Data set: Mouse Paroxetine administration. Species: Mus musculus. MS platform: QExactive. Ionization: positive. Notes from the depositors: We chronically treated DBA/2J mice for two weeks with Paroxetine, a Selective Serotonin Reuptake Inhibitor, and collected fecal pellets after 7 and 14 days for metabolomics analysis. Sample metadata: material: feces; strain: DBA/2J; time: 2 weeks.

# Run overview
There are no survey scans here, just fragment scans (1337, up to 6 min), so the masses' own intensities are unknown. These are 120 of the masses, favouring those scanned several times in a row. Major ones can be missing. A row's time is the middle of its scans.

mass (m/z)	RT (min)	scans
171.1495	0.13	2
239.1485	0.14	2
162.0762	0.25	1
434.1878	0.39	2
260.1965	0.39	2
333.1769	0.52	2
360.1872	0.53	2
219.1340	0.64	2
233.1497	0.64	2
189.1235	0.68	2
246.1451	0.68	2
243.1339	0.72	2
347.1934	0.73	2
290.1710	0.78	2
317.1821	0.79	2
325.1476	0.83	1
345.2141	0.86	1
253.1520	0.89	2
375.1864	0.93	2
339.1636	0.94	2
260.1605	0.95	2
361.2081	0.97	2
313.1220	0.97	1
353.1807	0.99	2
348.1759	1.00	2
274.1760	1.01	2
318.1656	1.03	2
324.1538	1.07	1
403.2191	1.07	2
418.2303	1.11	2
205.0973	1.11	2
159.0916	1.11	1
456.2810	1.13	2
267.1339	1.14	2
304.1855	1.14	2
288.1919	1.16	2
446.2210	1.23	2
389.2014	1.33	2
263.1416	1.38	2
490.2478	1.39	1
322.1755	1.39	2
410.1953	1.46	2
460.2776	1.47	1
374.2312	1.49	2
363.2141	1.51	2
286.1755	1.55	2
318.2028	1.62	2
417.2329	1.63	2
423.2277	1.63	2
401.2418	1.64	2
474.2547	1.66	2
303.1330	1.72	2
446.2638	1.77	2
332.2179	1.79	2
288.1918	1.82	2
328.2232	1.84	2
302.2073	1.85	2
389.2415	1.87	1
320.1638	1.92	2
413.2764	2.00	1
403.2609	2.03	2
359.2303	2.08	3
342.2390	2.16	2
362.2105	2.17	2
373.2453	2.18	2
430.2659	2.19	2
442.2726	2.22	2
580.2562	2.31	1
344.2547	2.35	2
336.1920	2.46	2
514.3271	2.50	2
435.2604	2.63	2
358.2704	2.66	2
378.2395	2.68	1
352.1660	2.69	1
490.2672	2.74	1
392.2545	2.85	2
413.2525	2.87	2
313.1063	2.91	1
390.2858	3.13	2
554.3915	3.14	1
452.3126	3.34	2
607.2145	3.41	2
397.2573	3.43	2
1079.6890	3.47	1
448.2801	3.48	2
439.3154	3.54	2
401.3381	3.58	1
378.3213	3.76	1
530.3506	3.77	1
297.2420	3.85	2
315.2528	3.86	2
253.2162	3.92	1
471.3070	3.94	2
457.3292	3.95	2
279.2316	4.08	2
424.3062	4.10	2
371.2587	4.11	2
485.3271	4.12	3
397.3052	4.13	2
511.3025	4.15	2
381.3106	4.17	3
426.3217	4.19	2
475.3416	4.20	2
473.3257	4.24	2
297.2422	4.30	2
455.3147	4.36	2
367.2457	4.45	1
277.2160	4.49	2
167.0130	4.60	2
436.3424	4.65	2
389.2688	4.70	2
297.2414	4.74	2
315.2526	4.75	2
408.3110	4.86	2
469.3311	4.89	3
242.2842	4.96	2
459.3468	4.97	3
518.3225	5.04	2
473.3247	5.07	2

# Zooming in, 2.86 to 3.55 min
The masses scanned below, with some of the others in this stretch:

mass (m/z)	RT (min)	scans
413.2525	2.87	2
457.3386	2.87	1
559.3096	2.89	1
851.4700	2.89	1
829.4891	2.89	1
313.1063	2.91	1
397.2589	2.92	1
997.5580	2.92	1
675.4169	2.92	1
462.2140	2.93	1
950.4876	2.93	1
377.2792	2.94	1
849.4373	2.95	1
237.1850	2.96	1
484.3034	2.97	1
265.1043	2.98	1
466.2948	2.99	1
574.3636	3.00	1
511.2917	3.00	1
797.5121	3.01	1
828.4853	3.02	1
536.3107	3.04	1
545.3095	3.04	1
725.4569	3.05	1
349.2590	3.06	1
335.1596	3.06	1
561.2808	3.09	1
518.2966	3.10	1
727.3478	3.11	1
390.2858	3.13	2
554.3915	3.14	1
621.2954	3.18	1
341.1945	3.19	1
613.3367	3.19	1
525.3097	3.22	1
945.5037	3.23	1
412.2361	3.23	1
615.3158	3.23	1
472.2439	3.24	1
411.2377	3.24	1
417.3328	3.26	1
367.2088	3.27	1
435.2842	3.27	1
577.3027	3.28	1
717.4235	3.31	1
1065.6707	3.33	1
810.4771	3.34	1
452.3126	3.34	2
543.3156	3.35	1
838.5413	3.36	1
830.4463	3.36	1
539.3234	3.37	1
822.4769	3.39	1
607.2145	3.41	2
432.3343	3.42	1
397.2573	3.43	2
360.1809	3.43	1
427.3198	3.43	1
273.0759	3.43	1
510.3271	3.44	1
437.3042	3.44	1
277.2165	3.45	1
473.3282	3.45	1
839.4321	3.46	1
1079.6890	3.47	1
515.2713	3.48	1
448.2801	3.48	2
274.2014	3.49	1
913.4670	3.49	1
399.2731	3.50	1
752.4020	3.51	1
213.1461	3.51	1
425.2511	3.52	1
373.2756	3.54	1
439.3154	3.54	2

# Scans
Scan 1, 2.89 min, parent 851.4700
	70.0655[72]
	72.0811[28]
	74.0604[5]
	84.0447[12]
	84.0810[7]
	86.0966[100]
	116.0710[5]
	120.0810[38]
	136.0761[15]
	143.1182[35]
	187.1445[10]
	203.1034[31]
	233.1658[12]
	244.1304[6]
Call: Ion C48H63N6O8+, likely [2M+H]+ of C24H31N3O4; structure open. Another ion of the same compound would help confirm this.

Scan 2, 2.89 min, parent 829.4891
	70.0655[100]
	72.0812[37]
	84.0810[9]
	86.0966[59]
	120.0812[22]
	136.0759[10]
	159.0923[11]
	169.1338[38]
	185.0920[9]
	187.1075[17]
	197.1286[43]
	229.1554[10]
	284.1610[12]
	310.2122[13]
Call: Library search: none. No confident formula. By mass alone: 86.0966 C5H12N+, 84.0810 C5H10N+, 72.0812 C4H10N+, 70.0655 C4H8N+. Often a marker: 86.0966 (leucine or isoleucine immonium), 70.0655 (proline immonium); isomers are possible.

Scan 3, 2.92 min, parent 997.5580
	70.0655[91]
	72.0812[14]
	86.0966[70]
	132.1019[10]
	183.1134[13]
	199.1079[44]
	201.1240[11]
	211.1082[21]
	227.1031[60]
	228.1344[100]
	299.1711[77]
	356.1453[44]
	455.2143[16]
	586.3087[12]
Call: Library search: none. No confident formula. By mass alone: 86.0966 C5H12N+, 72.0812 C4H10N+, 70.0655 C4H8N+. Often a marker: 86.0966 (leucine or isoleucine immonium), 70.0655 (proline immonium); isomers are possible.

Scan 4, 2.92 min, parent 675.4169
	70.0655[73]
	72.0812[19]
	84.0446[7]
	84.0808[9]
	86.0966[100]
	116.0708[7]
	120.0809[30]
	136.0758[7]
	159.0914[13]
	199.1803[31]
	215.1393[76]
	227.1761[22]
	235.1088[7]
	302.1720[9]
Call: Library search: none. No confident formula. By mass alone: 159.0914 C10H11N2+, 86.0966 C5H12N+, 84.0808 C5H10N+, 72.0812 C4H10N+, 70.0655 C4H8N+. Often a marker: 86.0966 (leucine or isoleucine immonium), 70.0655 (proline immonium); isomers are possible.

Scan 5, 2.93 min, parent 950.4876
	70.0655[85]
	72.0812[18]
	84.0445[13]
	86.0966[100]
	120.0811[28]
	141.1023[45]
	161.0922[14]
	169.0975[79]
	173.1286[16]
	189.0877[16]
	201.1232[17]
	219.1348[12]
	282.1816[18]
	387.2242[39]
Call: Tentative composition C44H72N9O10S2+. Another ion of the same compound would help confirm this.

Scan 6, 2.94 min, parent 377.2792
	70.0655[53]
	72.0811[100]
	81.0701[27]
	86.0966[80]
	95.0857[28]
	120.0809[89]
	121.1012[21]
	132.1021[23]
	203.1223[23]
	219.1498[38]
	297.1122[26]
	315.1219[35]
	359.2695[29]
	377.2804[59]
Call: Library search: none. Candidate ion formulas, none certain: C22H37N2O3+, score 0.87. If right, neutral C22H36N2O3, [M+H]+. Losses from the precursor: H2O to 359.2695. By mass alone: 95.0857 C7H11+, 86.0966 C5H12N+, 81.0701 C6H9+, 72.0811 C4H10N+, 70.0655 C4H8N+. Often a marker: 86.0966 (leucine or isoleucine immonium), 70.0655 (proline immonium); isomers are possible.

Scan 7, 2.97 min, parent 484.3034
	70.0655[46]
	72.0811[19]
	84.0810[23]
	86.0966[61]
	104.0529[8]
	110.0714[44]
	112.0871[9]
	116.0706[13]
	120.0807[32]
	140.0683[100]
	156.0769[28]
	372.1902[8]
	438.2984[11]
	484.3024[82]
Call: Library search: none. No confident formula. Losses from the precursor: CH2O2 to 438.2984. By mass alone: 116.0706 C5H10NO2+, 86.0966 C5H12N+, 84.0810 C5H10N+, 72.0811 C4H10N+, 70.0655 C4H8N+. Often a marker: 86.0966 (leucine or isoleucine immonium), 84.0810 (lysine or pipecolate immonium), 70.0655 (proline immonium); isomers are possible.

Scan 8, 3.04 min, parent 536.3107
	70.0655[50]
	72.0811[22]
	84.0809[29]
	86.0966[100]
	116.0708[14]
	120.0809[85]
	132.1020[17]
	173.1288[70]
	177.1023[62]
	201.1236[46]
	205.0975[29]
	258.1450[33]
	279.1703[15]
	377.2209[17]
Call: Tentative composition C26H42N5O7+. Another ion of the same compound would help confirm this.

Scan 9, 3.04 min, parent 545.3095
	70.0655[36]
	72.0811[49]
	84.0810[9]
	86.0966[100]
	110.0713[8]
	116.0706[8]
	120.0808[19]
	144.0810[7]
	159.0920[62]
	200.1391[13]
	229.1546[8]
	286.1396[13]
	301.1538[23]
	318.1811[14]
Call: Fragment formulas: 318.1811 C17H24N3O3+, 286.1396 C12H20N3O5+, 159.0920 C10H11N2+, 86.0966 C5H12N+, 72.0811 C4H10N+, 70.0655 C4H8N+. Ion C27H41N6O6+, likely [M+H]+ of C27H40N6O6; structure open.
Ranked candidates for C27H40N6O6 [M+H]+:
- CC(C)CC(NC(=O)C(Cc1c[nH]c2ccccc12)NC(=O)C(NC(=O)C(N)CCC(N)=O)C(C)C)C(=O)O (in silico): 0.11
- CCC(C)C(NC(=O)C(Cc1c[nH]c2ccccc12)NC(=O)C(NC(=O)C(N)CCC(N)=O)C(C)C)C(=O)O (in silico): 0.04
- other: 0.85

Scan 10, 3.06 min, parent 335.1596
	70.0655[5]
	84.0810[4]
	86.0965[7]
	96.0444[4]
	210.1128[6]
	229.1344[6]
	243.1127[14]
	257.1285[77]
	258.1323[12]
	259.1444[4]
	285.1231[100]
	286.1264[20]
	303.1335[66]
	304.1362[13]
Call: Fragments: 303.1335 C16H19N2O4+, 285.1231 C16H17N2O3+, 257.1285 C15H17N2O2+, 243.1127 C14H15N2O2+. Tentative composition C17H23N2O5+.

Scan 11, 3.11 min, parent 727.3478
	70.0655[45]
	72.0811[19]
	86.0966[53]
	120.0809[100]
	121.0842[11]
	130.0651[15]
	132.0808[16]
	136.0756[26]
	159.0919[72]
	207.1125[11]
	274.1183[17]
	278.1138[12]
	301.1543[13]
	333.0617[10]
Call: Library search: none. No confident formula. By mass alone: 159.0919 C10H11N2+, 132.0808 C9H10N+, 86.0966 C5H12N+, 72.0811 C4H10N+, 70.0655 C4H8N+. Often a marker: 159.0919 (tryptophan immonium), 86.0966 (leucine or isoleucine immonium), 70.0655 (proline immonium); isomers are possible.

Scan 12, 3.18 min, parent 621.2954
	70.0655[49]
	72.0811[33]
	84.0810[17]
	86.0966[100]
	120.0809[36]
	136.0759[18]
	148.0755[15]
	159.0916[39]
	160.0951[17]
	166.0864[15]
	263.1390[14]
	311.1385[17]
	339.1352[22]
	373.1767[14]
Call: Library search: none. Candidate ion formulas, none certain: C38H41N2O6+, score 0.16. By mass alone: 159.0916 C10H11N2+, 86.0966 C5H12N+, 84.0810 C5H10N+, 72.0811 C4H10N+, 70.0655 C4H8N+. Often a marker: 159.0916 (tryptophan immonium), 86.0966 (leucine or isoleucine immonium), 84.0810 (lysine or pipecolate immonium); isomers are possible.

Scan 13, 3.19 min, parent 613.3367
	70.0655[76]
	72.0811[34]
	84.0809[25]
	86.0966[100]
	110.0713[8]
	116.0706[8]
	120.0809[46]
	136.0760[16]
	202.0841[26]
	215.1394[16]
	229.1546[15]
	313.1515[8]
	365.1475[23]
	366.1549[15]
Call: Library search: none. No confident formula. By mass alone: 116.0706 C5H10NO2+, 86.0966 C5H12N+, 84.0809 C5H10N+, 72.0811 C4H10N+, 70.0655 C4H8N+. Often a marker: 86.0966 (leucine or isoleucine immonium), 84.0809 (lysine or pipecolate immonium), 70.0655 (proline immonium); isomers are possible.

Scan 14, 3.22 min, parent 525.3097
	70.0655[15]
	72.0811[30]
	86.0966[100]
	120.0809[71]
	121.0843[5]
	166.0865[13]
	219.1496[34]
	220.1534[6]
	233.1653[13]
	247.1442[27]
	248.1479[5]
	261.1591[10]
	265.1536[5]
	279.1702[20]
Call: Ion C29H41N4O5+, likely [M+H]+ of C29H40N4O5; structure open. This scan alone may not settle the call.
Ranked candidates for C29H40N4O5 [M+H]+:
- CC(C)CC(NC(=O)C(NC(=O)C(N)Cc1ccccc1)C(C)C)C(=O)NC(Cc1ccccc1)C(=O)O (in silico): 0.13
- CCC(C)C(NC(=O)C(NC(=O)C(N)Cc1ccccc1)C(C)C)C(=O)NC(Cc1ccccc1)C(=O)O (in silico): 0.04
- other: 0.83

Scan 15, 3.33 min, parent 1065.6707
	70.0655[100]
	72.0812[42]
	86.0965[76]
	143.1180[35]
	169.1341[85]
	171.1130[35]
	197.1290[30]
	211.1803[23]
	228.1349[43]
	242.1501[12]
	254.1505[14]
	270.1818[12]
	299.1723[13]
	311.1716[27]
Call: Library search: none. No confident formula. By mass alone: 86.0965 C5H12N+, 72.0812 C4H10N+, 70.0655 C4H8N+. Often a marker: 86.0965 (leucine or isoleucine immonium), 70.0655 (proline immonium); isomers are possible.

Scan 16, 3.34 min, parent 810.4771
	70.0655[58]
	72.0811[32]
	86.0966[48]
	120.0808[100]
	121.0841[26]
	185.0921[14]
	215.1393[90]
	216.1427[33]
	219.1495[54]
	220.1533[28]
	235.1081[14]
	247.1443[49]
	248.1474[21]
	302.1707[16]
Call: Ion C40H65N7NaO9+, likely [M+Na]+ of C40H65N7O9; structure open. Another ion of the same compound would help confirm this.

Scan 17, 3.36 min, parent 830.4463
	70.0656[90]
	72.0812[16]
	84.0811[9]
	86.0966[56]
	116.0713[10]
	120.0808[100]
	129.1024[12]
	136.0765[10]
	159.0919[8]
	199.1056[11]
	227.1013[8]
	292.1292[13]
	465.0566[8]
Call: Fragments: 136.0765 C8H10NO+, 116.0713 C5H10NO2+, 86.0966 C5H12N+, 84.0811 C5H10N+, 72.0812 C4H10N+, 70.0656 C4H8N+. Tentative composition C44H60N7O9+.

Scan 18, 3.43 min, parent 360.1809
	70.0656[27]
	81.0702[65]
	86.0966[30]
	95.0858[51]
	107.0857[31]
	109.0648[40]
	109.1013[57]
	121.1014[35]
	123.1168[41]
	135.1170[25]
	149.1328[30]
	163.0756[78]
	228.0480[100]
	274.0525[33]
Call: Assigned ions: 163.0756 C10H11O2+, 109.1013 C8H13+, 81.0702 C6H9+. Tentative composition C20H26NO5+.

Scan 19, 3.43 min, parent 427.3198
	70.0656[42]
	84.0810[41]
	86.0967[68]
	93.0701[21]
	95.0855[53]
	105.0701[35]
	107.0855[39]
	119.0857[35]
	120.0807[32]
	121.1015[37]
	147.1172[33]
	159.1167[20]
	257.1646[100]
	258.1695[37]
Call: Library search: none. No confident formula. By mass alone: 107.0855 C8H11+, 95.0855 C7H11+, 86.0967 C5H12N+, 84.0810 C5H10N+, 70.0656 C4H8N+. Often a marker: 86.0967 (leucine or isoleucine immonium), 84.0810 (lysine or pipecolate immonium), 70.0656 (proline immonium); isomers are possible.

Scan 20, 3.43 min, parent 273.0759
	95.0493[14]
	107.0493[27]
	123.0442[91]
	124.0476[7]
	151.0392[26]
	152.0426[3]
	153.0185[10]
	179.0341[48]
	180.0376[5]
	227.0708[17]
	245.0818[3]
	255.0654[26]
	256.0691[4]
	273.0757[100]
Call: Peaks explained: 179.0341 C9H7O4+, 123.0442 C7H7O2+. [M+H]+ of C15H12O5; best candidate, uncertain: BIDD:ER0071, O=C1c2c(O)cc(O)cc2OCC1c1ccc(O)cc1. Likely class: Isoflavonoids.
Ranked candidates for C15H12O5 [M+H]+:
- BIDD:ER0071, O=C1c2c(O)cc(O)cc2OCC1c1ccc(O)cc1: 0.53
- 6-Hydroxydihydrodaidzein, O=C1c2cc(O)c(O)cc2OCC1c1ccc(O)cc1: 0.18
- 8-Hydroxydihydrodaidzein, O=C1c2ccc(O)c(O)c2OCC1c1ccc(O)cc1: 0.05
- 7,8-dihydroxy-3-(4-hydroxyphenyl)-3,4-dihydrochromen-2-one, O=C1Oc2c(ccc(O)c2O)CC1c1ccc(O)cc1: 0.04
- other: 0.20

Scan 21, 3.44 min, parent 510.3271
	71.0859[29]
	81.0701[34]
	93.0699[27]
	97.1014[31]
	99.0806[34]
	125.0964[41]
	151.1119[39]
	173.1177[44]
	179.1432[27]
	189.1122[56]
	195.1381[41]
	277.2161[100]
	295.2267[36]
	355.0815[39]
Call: Fragments: 277.2161 C18H29O2+, 195.1381 C12H19O2+, 189.1122 C9H17O4+, 173.1177 C9H17O3+, 151.1119 C10H15O+, 125.0964 C8H13O+. Ion C24H48NO10+, likely [M+NH4]+ of C24H44O10; structure open.

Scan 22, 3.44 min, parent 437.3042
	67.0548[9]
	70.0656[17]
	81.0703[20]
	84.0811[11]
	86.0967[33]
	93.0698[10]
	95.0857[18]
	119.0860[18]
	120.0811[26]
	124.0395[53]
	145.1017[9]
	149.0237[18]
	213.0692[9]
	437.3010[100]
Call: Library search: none. Candidate ion formulas, none certain: C21H45N2O5S+, score 0.09. By mass alone: 119.0860 C9H11+, 95.0857 C7H11+, 86.0967 C5H12N+, 81.0703 C6H9+, 70.0656 C4H8N+. Often a marker: 86.0967 (leucine or isoleucine immonium), 70.0656 (proline immonium); isomers are possible.

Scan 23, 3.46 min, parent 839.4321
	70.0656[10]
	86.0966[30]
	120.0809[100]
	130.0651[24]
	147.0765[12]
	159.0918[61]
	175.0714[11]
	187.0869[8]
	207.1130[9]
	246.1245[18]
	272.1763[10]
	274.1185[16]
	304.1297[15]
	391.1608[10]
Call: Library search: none. No confident formula. By mass alone: 159.0918 C10H11N2+, 147.0765 C5H11N2O3+, 130.0651 C9H8N+, 86.0966 C5H12N+, 70.0656 C4H8N+. Often a marker: 159.0918 (tryptophan immonium), 130.0651 (indole methylene), 86.0966 (leucine or isoleucine immonium); isomers are possible.

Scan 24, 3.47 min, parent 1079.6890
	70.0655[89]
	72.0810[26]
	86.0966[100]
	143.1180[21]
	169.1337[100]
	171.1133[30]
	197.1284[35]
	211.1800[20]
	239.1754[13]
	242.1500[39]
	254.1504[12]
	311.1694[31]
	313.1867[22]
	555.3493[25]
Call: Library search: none. No confident formula. By mass alone: 86.0966 C5H12N+, 72.0810 C4H10N+, 70.0655 C4H8N+. Often a marker: 86.0966 (leucine or isoleucine immonium), 70.0655 (proline immonium); isomers are possible.

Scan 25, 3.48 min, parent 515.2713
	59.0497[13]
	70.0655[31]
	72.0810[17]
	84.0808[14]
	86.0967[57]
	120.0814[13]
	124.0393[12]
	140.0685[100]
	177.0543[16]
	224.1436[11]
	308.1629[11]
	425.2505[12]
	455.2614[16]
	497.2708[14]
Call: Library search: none. No confident formula. By mass alone: 86.0967 C5H12N+, 84.0808 C5H10N+, 72.0810 C4H10N+, 70.0655 C4H8N+, 59.0497 C3H7O+. Often a marker: 86.0967 (leucine or isoleucine immonium), 70.0655 (proline immonium); isomers are possible.

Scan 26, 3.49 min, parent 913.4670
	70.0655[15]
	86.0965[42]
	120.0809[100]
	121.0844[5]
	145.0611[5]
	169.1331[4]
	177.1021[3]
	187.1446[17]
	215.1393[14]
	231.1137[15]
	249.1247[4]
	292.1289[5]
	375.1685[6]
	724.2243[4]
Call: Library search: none. No confident formula. By mass alone: 86.0965 C5H12N+, 70.0655 C4H8N+. Often a marker: 86.0965 (leucine or isoleucine immonium), 70.0655 (proline immonium); isomers are possible.

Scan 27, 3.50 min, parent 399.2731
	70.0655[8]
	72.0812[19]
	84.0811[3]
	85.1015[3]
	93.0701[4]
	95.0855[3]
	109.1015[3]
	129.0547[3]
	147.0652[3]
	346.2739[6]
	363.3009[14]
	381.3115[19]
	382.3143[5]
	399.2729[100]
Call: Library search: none. No confident formula. By mass alone: 109.1015 C8H13+, 93.0701 C7H9+, 84.0811 C5H10N+, 72.0812 C4H10N+, 70.0655 C4H8N+. Often a marker: 84.0811 (lysine or pipecolate immonium), 70.0655 (proline immonium); isomers are possible.

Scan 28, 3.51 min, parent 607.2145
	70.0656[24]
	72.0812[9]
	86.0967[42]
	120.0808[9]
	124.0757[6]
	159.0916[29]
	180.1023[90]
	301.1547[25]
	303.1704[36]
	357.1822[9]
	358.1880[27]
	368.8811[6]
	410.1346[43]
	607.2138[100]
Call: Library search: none. No confident formula. By mass alone: 159.0916 C10H11N2+, 86.0967 C5H12N+, 72.0812 C4H10N+, 70.0656 C4H8N+. Often a marker: 159.0916 (tryptophan immonium), 86.0967 (leucine or isoleucine immonium), 70.0656 (proline immonium); isomers are possible.

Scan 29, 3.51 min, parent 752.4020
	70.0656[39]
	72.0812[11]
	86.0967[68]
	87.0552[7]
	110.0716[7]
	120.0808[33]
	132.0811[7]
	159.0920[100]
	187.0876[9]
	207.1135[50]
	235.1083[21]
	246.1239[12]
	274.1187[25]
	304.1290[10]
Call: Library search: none. No confident formula. By mass alone: 159.0920 C10H11N2+, 132.0811 C9H10N+, 86.0967 C5H12N+, 72.0812 C4H10N+, 70.0656 C4H8N+. Often a marker: 159.0920 (tryptophan immonium), 86.0967 (leucine or isoleucine immonium), 70.0656 (proline immonium); isomers are possible.

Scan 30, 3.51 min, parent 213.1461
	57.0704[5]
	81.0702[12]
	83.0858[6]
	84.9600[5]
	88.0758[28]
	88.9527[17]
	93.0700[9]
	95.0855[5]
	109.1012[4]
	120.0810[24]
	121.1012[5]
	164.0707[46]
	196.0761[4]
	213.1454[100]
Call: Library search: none. No confident formula. By mass alone: 57.0704 C4H9+.

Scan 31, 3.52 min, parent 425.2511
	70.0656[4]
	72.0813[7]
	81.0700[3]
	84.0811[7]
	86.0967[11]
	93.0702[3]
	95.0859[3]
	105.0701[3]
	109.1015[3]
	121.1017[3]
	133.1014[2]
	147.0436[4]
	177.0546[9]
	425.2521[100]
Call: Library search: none. No confident formula. By mass alone: 95.0859 C7H11+, 86.0967 C5H12N+, 84.0811 C5H10N+, 72.0813 C4H10N+, 70.0656 C4H8N+. Often a marker: 86.0967 (leucine or isoleucine immonium), 84.0811 (lysine or pipecolate immonium), 70.0656 (proline immonium); isomers are possible.

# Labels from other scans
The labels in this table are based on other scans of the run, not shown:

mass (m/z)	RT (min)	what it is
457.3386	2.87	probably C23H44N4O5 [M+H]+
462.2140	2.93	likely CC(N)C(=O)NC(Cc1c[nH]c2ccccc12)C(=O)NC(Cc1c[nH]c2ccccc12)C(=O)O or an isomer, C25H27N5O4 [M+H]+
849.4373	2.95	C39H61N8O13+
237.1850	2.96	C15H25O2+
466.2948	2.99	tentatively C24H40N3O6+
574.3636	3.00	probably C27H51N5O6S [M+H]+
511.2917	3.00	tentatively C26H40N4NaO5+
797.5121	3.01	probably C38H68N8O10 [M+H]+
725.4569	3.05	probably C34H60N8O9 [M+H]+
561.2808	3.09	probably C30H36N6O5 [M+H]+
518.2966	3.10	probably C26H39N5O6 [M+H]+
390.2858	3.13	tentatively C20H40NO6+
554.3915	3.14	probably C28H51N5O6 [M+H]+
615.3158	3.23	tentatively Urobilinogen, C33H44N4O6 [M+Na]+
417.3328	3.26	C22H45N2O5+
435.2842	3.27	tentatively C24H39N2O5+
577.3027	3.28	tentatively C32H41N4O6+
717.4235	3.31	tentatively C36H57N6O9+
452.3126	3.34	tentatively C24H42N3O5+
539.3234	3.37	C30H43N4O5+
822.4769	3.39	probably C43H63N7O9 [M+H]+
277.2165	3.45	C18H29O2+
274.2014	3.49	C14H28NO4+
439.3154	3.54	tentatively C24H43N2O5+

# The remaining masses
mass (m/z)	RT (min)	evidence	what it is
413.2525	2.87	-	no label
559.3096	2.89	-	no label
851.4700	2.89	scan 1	probably C24H31N3O4 [2M+H]+
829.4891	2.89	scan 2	no label
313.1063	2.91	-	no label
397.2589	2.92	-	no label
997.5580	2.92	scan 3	no label
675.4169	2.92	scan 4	no label
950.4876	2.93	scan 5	tentatively C44H72N9O10S2+
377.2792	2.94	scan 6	no label
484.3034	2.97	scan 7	no label
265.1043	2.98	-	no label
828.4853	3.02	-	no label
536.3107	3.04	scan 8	tentatively C26H42N5O7+
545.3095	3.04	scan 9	probably C27H40N6O6 [M+H]+
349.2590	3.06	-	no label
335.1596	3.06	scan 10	tentatively C17H23N2O5+
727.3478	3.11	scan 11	no label
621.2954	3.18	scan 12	no label
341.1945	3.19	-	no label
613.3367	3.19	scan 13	no label
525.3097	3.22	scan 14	probably C29H40N4O5 [M+H]+
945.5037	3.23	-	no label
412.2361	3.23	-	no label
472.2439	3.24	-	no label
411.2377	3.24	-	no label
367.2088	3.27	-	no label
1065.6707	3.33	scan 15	no label
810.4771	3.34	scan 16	probably C40H65N7O9 [M+Na]+
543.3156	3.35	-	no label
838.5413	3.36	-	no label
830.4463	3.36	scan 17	tentatively C44H60N7O9+
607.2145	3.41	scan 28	no label
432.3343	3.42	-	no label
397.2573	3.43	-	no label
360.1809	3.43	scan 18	tentatively C20H26NO5+
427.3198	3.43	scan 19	no label
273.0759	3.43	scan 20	tentatively BIDD:ER0071, C15H12O5 [M+H]+
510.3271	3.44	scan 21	probably C24H44O10 [M+NH4]+
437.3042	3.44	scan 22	no label
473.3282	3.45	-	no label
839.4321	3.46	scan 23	no label
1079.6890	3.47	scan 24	no label
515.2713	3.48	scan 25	no label
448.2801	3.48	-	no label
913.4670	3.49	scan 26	no label
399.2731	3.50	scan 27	no label
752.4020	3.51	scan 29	no label
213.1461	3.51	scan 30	no label
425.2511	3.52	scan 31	no label
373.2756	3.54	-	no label